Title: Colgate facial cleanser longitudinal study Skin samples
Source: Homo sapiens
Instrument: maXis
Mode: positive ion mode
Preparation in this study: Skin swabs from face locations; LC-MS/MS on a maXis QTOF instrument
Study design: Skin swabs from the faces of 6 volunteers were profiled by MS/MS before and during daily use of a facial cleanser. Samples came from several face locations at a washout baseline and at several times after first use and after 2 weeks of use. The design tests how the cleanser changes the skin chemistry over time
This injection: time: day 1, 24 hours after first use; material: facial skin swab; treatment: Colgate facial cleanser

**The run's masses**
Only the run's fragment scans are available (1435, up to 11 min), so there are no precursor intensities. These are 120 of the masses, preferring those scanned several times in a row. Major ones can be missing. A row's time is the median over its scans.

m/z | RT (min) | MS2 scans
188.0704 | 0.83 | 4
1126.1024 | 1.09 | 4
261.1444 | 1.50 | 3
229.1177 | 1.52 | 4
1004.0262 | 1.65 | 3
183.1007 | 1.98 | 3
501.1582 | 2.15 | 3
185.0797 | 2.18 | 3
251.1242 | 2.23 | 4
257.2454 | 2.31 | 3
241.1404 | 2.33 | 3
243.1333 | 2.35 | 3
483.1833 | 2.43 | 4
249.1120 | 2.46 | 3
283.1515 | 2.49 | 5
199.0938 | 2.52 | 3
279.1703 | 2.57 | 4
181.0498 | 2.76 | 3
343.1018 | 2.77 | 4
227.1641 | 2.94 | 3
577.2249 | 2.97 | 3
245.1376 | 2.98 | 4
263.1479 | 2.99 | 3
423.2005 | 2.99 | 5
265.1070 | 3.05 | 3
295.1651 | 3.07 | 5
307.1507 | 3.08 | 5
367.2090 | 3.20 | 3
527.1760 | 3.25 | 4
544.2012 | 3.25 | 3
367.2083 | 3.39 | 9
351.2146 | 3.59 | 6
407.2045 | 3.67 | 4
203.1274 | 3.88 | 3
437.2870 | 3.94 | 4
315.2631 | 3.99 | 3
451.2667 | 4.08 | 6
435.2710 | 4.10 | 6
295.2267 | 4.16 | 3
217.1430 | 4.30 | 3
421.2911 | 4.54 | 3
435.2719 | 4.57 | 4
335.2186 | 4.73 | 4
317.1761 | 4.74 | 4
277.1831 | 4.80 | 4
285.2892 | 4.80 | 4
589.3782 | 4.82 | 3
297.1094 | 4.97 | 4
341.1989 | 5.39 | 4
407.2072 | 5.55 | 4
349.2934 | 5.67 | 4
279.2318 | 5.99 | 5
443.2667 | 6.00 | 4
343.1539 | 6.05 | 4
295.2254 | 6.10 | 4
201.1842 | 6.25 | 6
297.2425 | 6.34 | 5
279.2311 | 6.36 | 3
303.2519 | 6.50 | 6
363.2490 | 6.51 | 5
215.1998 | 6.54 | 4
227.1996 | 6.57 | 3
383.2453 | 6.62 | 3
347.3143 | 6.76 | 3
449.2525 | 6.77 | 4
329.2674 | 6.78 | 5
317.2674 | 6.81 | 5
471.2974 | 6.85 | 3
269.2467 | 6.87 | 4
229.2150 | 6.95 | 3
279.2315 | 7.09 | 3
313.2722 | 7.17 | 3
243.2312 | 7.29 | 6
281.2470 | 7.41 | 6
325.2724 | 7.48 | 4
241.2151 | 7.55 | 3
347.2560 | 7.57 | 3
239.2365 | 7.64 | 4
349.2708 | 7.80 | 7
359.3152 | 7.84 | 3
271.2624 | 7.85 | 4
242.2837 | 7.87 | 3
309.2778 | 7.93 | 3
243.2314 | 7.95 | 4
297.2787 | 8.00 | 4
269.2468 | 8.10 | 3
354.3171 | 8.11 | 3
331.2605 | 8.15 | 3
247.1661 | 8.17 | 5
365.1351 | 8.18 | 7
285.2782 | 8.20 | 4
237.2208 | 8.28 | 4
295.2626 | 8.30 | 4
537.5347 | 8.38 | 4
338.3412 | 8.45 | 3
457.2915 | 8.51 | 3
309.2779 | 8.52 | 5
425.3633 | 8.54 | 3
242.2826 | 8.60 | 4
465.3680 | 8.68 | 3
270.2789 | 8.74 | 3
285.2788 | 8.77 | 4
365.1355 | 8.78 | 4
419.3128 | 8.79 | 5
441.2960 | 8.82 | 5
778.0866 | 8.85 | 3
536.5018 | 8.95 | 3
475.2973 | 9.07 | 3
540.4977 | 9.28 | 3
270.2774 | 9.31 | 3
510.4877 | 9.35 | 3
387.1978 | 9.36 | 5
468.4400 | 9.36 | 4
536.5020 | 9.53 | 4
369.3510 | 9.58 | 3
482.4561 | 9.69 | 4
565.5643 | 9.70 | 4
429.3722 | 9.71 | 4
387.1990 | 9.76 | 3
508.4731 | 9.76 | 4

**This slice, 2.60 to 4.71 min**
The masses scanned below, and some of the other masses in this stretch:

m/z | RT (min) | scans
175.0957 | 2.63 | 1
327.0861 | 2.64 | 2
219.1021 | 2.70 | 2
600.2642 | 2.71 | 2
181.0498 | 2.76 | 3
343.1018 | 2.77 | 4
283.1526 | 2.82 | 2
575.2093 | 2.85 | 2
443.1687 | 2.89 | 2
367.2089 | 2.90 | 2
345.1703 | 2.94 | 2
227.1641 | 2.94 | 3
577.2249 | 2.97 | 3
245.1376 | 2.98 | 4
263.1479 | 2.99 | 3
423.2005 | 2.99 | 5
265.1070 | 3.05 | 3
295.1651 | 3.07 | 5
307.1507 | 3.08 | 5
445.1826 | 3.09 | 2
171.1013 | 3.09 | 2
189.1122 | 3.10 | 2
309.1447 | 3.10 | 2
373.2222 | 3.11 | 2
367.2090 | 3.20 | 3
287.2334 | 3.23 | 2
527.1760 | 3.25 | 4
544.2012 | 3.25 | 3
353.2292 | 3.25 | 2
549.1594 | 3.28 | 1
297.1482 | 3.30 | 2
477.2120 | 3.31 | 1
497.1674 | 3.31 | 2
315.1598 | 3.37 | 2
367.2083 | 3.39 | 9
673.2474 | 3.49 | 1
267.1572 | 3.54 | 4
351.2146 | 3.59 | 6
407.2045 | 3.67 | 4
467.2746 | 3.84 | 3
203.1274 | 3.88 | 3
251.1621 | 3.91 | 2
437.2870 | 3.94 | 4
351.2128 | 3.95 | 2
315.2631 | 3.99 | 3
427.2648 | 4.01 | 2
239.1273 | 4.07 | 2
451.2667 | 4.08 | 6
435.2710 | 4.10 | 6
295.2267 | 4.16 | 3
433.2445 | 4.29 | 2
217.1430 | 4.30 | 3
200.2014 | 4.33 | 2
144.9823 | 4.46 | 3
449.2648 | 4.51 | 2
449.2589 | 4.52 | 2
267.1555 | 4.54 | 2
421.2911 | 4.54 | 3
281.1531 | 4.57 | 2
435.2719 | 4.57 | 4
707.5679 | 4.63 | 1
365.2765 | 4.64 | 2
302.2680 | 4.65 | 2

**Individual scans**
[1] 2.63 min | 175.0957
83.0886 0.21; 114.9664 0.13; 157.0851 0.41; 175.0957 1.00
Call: Ion C8H15O4+, likely [M+H]+ of C8H14O4; structure open.
Candidates for C8H14O4 [M+H]+, with the chance of each: 48% Suberic acid, O=C(O)CCCCCCC(=O)O | 6% 2,2,3-trimethylpentanedioic acid, CC(CC(=O)O)C(C)(C)C(=O)O | 5% 2,5-dimethylhexanedioic acid, CC(CCC(C)C(=O)O)C(=O)O | 41% other

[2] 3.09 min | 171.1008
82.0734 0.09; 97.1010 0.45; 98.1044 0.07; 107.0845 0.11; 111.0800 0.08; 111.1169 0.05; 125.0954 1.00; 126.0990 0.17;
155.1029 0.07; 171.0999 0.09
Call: Ion formula C9H15O3+; adduct and structure open.
Candidates for C9H14O3 [M+H]+, with the chance of each: 5% 3-butyl-3-methyloxolane-2,5-dione, CCCCC1(C)CC(=O)OC1=O | 5% 3,3,4,4-tetramethyloxane-2,6-dione, CC1(C)CC(=O)OC(=O)C1(C)C | 3% 3-methyl-3-propyloxane-2,6-dione, CCCC1(C)CCC(=O)OC1=O | 87% other

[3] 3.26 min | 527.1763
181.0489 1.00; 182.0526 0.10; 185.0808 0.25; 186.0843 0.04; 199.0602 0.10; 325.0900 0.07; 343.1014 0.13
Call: [M+H]+ of C24H30O13; a weak lead is COc1cc(C(=O)OCC2OC(Oc3cc(OC)c(OC)c(OC)c3)C(O)C(O)C2O)cc(OC)c1O or something close to it.
Candidates for C24H30O13 [M+H]+, with the chance of each: 12% COc1cc(C(=O)OCC2OC(Oc3cc(OC)c(OC)c(OC)c3)C(O)C(O)C2O)cc(OC)c1O | 4% COc1cc(OC)c(OC2OC(COC(=O)c3cc(OC)c(O)c(OC)c3)C(O)C(O)C2O)c(OC)c1 (in silico) | 84% other

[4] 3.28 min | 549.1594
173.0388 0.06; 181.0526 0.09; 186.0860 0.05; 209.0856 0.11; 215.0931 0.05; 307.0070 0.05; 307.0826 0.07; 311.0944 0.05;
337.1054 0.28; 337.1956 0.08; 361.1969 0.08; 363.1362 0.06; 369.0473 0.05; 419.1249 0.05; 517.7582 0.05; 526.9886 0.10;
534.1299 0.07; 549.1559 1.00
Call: Appears at about the same time as scan 3, and the two masses fit one molecule, C24H30O13, as [M+H]+ there and [M+Na]+ here. The ion is then C24H30NaO13+.

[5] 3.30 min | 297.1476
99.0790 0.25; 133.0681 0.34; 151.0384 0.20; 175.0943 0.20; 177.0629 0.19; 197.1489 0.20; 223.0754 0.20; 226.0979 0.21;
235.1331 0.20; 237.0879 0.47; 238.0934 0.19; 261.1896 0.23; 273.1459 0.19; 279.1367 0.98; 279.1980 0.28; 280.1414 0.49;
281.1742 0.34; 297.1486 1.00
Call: Tentative composition C19H21O3+. Some main peaks are unassigned, so the spectrum may be mixed.

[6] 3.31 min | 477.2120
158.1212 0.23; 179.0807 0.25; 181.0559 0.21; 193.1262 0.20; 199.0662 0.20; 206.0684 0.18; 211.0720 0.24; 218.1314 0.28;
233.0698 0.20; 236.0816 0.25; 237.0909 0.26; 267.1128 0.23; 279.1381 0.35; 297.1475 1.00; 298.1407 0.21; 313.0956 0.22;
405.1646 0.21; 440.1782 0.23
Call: Ion formula C25H33O9+; adduct and structure open. This scan alone may not settle the call. Some main peaks are unassigned, so the spectrum may be mixed.

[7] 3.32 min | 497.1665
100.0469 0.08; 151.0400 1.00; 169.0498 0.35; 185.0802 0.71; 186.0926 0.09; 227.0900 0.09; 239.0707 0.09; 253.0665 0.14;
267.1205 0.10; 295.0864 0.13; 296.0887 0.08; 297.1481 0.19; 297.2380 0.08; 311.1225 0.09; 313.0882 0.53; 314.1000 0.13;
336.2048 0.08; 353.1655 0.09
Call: Ion C23H29O12+, likely [M+H]+ of C23H28O12; structure open. Class: Tannins.
Candidates for C23H28O12 [M+H]+, with the chance of each: 14% COc1cc(C(=O)OCC2OC(Oc3cc(OC)c(OC)c(OC)c3)C(O)C(O)C2O)ccc1O | 86% other

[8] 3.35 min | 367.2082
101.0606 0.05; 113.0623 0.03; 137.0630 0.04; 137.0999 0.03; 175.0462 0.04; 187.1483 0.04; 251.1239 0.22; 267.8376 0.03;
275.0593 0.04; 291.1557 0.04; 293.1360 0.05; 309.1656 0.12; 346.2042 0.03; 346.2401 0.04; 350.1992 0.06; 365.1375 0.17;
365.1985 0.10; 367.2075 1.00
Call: Tentative composition C18H32NaO6+.

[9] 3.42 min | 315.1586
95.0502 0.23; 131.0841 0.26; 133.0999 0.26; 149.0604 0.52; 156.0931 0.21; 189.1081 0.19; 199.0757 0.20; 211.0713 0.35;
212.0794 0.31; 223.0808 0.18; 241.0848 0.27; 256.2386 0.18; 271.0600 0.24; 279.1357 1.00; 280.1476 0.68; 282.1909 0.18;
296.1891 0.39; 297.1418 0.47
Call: Ion C19H23O4+, likely [M+H]+ of C19H22O4; structure open.
Candidates for C19H22O4 [M+H]+, with the chance of each: 38% Neocryptotanshinone, CC(CO)C1=C(O)c2ccc3c(c2C(=O)C1=O)CCCC3(C)C | 7% CC12CCC3c4ccc(O)c(C(=O)O)c4CCC3C1CCC2=O | 55% other

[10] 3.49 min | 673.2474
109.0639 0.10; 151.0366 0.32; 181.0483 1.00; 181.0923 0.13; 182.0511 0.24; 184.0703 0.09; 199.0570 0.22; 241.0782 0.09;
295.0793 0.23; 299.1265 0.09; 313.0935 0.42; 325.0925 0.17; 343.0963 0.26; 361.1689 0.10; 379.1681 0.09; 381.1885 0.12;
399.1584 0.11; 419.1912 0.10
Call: Ion C34H41O14+, likely [M+H]+ of C34H40O14; structure open. Class: Tannins. This scan alone may not settle the call.

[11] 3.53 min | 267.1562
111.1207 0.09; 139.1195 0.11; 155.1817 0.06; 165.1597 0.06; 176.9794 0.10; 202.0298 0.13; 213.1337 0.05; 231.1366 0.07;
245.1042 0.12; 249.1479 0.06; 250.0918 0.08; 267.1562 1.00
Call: Tentative composition C13H24NaO4+. This scan alone may not settle the call.

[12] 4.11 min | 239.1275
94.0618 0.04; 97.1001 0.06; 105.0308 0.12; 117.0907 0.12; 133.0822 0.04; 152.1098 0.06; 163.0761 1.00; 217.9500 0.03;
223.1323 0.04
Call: Ion C13H19O4+, likely [M+H]+ of C13H18O4; structure open.

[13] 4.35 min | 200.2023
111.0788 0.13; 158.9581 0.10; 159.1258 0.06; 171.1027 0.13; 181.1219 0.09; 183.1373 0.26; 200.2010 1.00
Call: Ion formula C12H26NO+; adduct and structure open. This scan alone may not settle the call.

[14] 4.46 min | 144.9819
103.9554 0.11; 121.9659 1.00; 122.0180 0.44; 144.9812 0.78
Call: Likely inorganic or metal-containing ion.

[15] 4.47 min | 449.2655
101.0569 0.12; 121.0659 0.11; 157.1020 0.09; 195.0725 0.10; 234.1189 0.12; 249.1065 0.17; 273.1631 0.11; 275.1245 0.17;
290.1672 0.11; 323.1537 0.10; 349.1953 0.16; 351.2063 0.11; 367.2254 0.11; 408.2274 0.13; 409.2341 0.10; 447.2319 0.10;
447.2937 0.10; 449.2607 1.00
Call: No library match. Formula: undetermined. Fragments with one fitting formula: 157.1020 C12H13+, 121.0659 C8H9O+.

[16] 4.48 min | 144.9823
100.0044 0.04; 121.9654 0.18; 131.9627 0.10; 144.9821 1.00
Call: Tentative composition C5H2N2NaS+. This scan alone may not settle the call.

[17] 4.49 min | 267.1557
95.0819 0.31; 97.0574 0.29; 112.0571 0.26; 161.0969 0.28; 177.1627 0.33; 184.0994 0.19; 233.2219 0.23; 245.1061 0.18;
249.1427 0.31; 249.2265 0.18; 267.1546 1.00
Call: Tentative composition C13H24NaO4+. This scan alone may not settle the call.

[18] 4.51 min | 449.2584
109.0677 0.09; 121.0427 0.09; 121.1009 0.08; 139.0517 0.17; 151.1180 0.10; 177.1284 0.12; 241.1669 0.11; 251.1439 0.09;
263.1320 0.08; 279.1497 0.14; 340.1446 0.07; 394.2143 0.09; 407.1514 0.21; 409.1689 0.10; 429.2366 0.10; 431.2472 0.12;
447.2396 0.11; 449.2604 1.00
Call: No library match. Formula: undetermined. Losses from the precursor: H2O to 431.2472. Fragments with one fitting formula: 121.1009 C9H13+.

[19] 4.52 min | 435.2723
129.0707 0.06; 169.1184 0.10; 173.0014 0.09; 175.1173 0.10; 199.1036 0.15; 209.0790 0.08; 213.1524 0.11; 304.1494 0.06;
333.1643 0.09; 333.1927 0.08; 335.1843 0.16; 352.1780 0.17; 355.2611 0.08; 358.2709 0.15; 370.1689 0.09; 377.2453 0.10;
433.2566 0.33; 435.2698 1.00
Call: Tentative composition C25H39O6+. This scan alone may not settle the call.

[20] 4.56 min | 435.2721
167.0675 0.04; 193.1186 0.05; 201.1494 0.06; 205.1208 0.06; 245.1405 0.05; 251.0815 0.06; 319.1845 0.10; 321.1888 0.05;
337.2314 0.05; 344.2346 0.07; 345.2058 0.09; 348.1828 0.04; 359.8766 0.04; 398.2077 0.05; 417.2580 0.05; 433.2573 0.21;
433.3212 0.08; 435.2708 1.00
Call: Tentative composition C25H39O6+. This scan alone may not settle the call.

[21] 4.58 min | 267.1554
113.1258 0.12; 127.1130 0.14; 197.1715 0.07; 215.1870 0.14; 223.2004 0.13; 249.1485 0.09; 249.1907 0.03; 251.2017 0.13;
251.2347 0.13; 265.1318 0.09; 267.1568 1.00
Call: Tentative composition C13H24NaO4+. This scan alone may not settle the call.

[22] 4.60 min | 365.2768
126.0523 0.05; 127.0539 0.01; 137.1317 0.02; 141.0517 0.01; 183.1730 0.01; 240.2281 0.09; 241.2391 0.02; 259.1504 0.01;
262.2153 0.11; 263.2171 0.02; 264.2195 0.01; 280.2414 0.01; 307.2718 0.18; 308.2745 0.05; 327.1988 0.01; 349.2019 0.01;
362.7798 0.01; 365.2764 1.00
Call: [M+Na]+ of C19H38N2O3: Lauramidopropyl betaine, CCCCCCCCCCCC(=O)NCCC[N+](C)(C)CC(=O)[O-], or an isomer much like it.

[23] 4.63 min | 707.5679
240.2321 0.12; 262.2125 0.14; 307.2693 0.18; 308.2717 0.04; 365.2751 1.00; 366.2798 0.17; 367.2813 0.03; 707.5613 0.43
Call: Comes out with scan 22, and the two masses fit one molecule, C19H38N2O3, as [M+Na]+ there and [2M+Na]+ here. That would make the ion C38H76N4NaO6+.

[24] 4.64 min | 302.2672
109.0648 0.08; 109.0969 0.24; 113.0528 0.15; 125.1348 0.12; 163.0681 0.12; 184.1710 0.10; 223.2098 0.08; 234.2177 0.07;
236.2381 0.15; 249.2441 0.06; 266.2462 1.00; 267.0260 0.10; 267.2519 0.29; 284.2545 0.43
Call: Tentative composition C17H36NO3+. This scan alone may not settle the call.

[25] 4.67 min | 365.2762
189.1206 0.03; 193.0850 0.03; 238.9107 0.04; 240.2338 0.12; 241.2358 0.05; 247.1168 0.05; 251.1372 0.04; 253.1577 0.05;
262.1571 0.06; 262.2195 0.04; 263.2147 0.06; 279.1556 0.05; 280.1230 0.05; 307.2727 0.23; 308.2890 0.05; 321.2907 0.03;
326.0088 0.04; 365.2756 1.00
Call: Likely Lauramidopropyl betaine, CCCCCCCCCCCC(=O)NCCC[N+](C)(C)CC(=O)[O-] or a close isomer (C19H38N2O3, [M+Na]+).

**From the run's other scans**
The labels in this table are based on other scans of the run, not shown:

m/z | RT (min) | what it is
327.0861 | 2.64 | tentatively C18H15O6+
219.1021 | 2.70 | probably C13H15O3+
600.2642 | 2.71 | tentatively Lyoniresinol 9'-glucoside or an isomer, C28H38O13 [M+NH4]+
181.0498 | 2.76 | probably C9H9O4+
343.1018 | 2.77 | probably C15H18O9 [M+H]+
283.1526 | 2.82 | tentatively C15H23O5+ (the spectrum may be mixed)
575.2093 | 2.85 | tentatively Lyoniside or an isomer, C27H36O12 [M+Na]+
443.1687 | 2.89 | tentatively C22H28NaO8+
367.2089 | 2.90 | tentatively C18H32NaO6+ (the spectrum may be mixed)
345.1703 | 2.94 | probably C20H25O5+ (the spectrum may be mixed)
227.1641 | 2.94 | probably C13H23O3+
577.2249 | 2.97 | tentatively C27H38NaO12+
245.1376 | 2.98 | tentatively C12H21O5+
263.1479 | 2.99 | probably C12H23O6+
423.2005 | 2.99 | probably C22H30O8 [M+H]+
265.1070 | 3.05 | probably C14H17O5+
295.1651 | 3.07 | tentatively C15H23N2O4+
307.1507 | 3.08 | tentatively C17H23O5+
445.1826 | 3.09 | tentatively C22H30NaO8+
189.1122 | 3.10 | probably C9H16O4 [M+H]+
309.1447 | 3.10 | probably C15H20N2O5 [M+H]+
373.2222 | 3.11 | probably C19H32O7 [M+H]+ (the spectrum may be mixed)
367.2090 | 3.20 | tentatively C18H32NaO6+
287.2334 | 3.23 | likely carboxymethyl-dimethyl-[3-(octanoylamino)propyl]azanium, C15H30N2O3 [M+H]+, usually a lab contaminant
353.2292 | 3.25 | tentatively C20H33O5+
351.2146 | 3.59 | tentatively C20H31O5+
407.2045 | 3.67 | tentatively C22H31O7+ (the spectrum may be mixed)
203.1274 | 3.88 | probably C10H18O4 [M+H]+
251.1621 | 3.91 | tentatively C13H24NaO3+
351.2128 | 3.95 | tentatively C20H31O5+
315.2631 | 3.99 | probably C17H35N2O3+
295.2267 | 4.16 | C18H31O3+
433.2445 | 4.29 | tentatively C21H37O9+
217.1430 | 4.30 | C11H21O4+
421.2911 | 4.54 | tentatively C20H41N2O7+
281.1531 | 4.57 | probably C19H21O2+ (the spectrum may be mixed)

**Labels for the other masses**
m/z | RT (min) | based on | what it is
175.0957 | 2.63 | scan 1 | probably C8H14O4 [M+H]+
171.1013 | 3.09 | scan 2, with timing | probably [M+H-H2O]+ of the molecule that gives 189.1122 (C9H16O4)
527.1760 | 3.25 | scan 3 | tentatively COc1cc(C(=O)OCC2OC(Oc3cc(OC)c(OC)c(OC)c3)C(O)C(O)C2O)cc(OC)c1O or an isomer, C24H30O13 [M+H]+
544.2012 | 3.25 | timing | probably [M+NH4]+ of the molecule that gives 527.1760 (C24H30O13)
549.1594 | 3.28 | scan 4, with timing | probably [M+Na]+ of the molecule that gives 527.1760 (C24H30O13)
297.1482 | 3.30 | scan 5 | tentatively C19H21O3+ (the spectrum may be mixed)
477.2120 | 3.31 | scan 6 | probably C25H33O9+ (the spectrum may be mixed)
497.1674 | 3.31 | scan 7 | probably C23H28O12 [M+H]+
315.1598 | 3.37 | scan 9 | probably C19H22O4 [M+H]+
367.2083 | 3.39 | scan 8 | tentatively C18H32NaO6+
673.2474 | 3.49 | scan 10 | probably C34H40O14 [M+H]+
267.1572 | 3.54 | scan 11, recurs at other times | tentatively C13H24NaO4+ (perhaps background, or a peak's tail)
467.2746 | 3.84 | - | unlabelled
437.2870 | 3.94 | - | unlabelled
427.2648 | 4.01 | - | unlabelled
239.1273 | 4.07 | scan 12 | probably C13H18O4 [M+H]+
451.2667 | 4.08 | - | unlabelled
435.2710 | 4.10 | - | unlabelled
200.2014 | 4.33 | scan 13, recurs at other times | probably C12H26NO+ (perhaps background, or a peak's tail)
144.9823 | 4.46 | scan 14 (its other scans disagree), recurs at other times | probably an inorganic or metal-containing ion (perhaps background, or a peak's tail)
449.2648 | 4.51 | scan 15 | unlabelled
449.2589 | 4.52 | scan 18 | unlabelled
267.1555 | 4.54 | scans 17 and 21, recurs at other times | tentatively C13H24NaO4+ (perhaps background, or a peak's tail)
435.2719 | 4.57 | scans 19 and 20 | tentatively C25H39O6+
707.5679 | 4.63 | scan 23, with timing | probably [2M+Na]+ of the molecule that gives 365.2765 (Lauramidopropyl betaine or an isomer), usually a lab contaminant
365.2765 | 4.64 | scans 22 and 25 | Lauramidopropyl betaine or an isomer, C19H38N2O3 [M+Na]+, usually a lab contaminant
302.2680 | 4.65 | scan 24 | tentatively C17H36NO3+

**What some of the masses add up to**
- At 3.10 min, 2 masses probably come from one molecule, C9H16O4: 189.1122 [M+H]+ and 171.1013 [M+H-H2O]+.
- At 3.25 min, 3 masses probably come from one molecule, tentatively COc1cc(C(=O)OCC2OC(Oc3cc(OC)c(OC)c(OC)c3)C(O)C(O)C2O)cc(OC)c1O or an isomer (C24H30O13): 527.1760 [M+H]+, 549.1594 [M+Na]+ and 544.2012 [M+NH4]+.
- At 4.64 min, 2 masses probably come from one molecule, Lauramidopropyl betaine or an isomer (C19H38N2O3), usually a lab contaminant: 365.2765 [M+Na]+ and 707.5679 [2M+Na]+.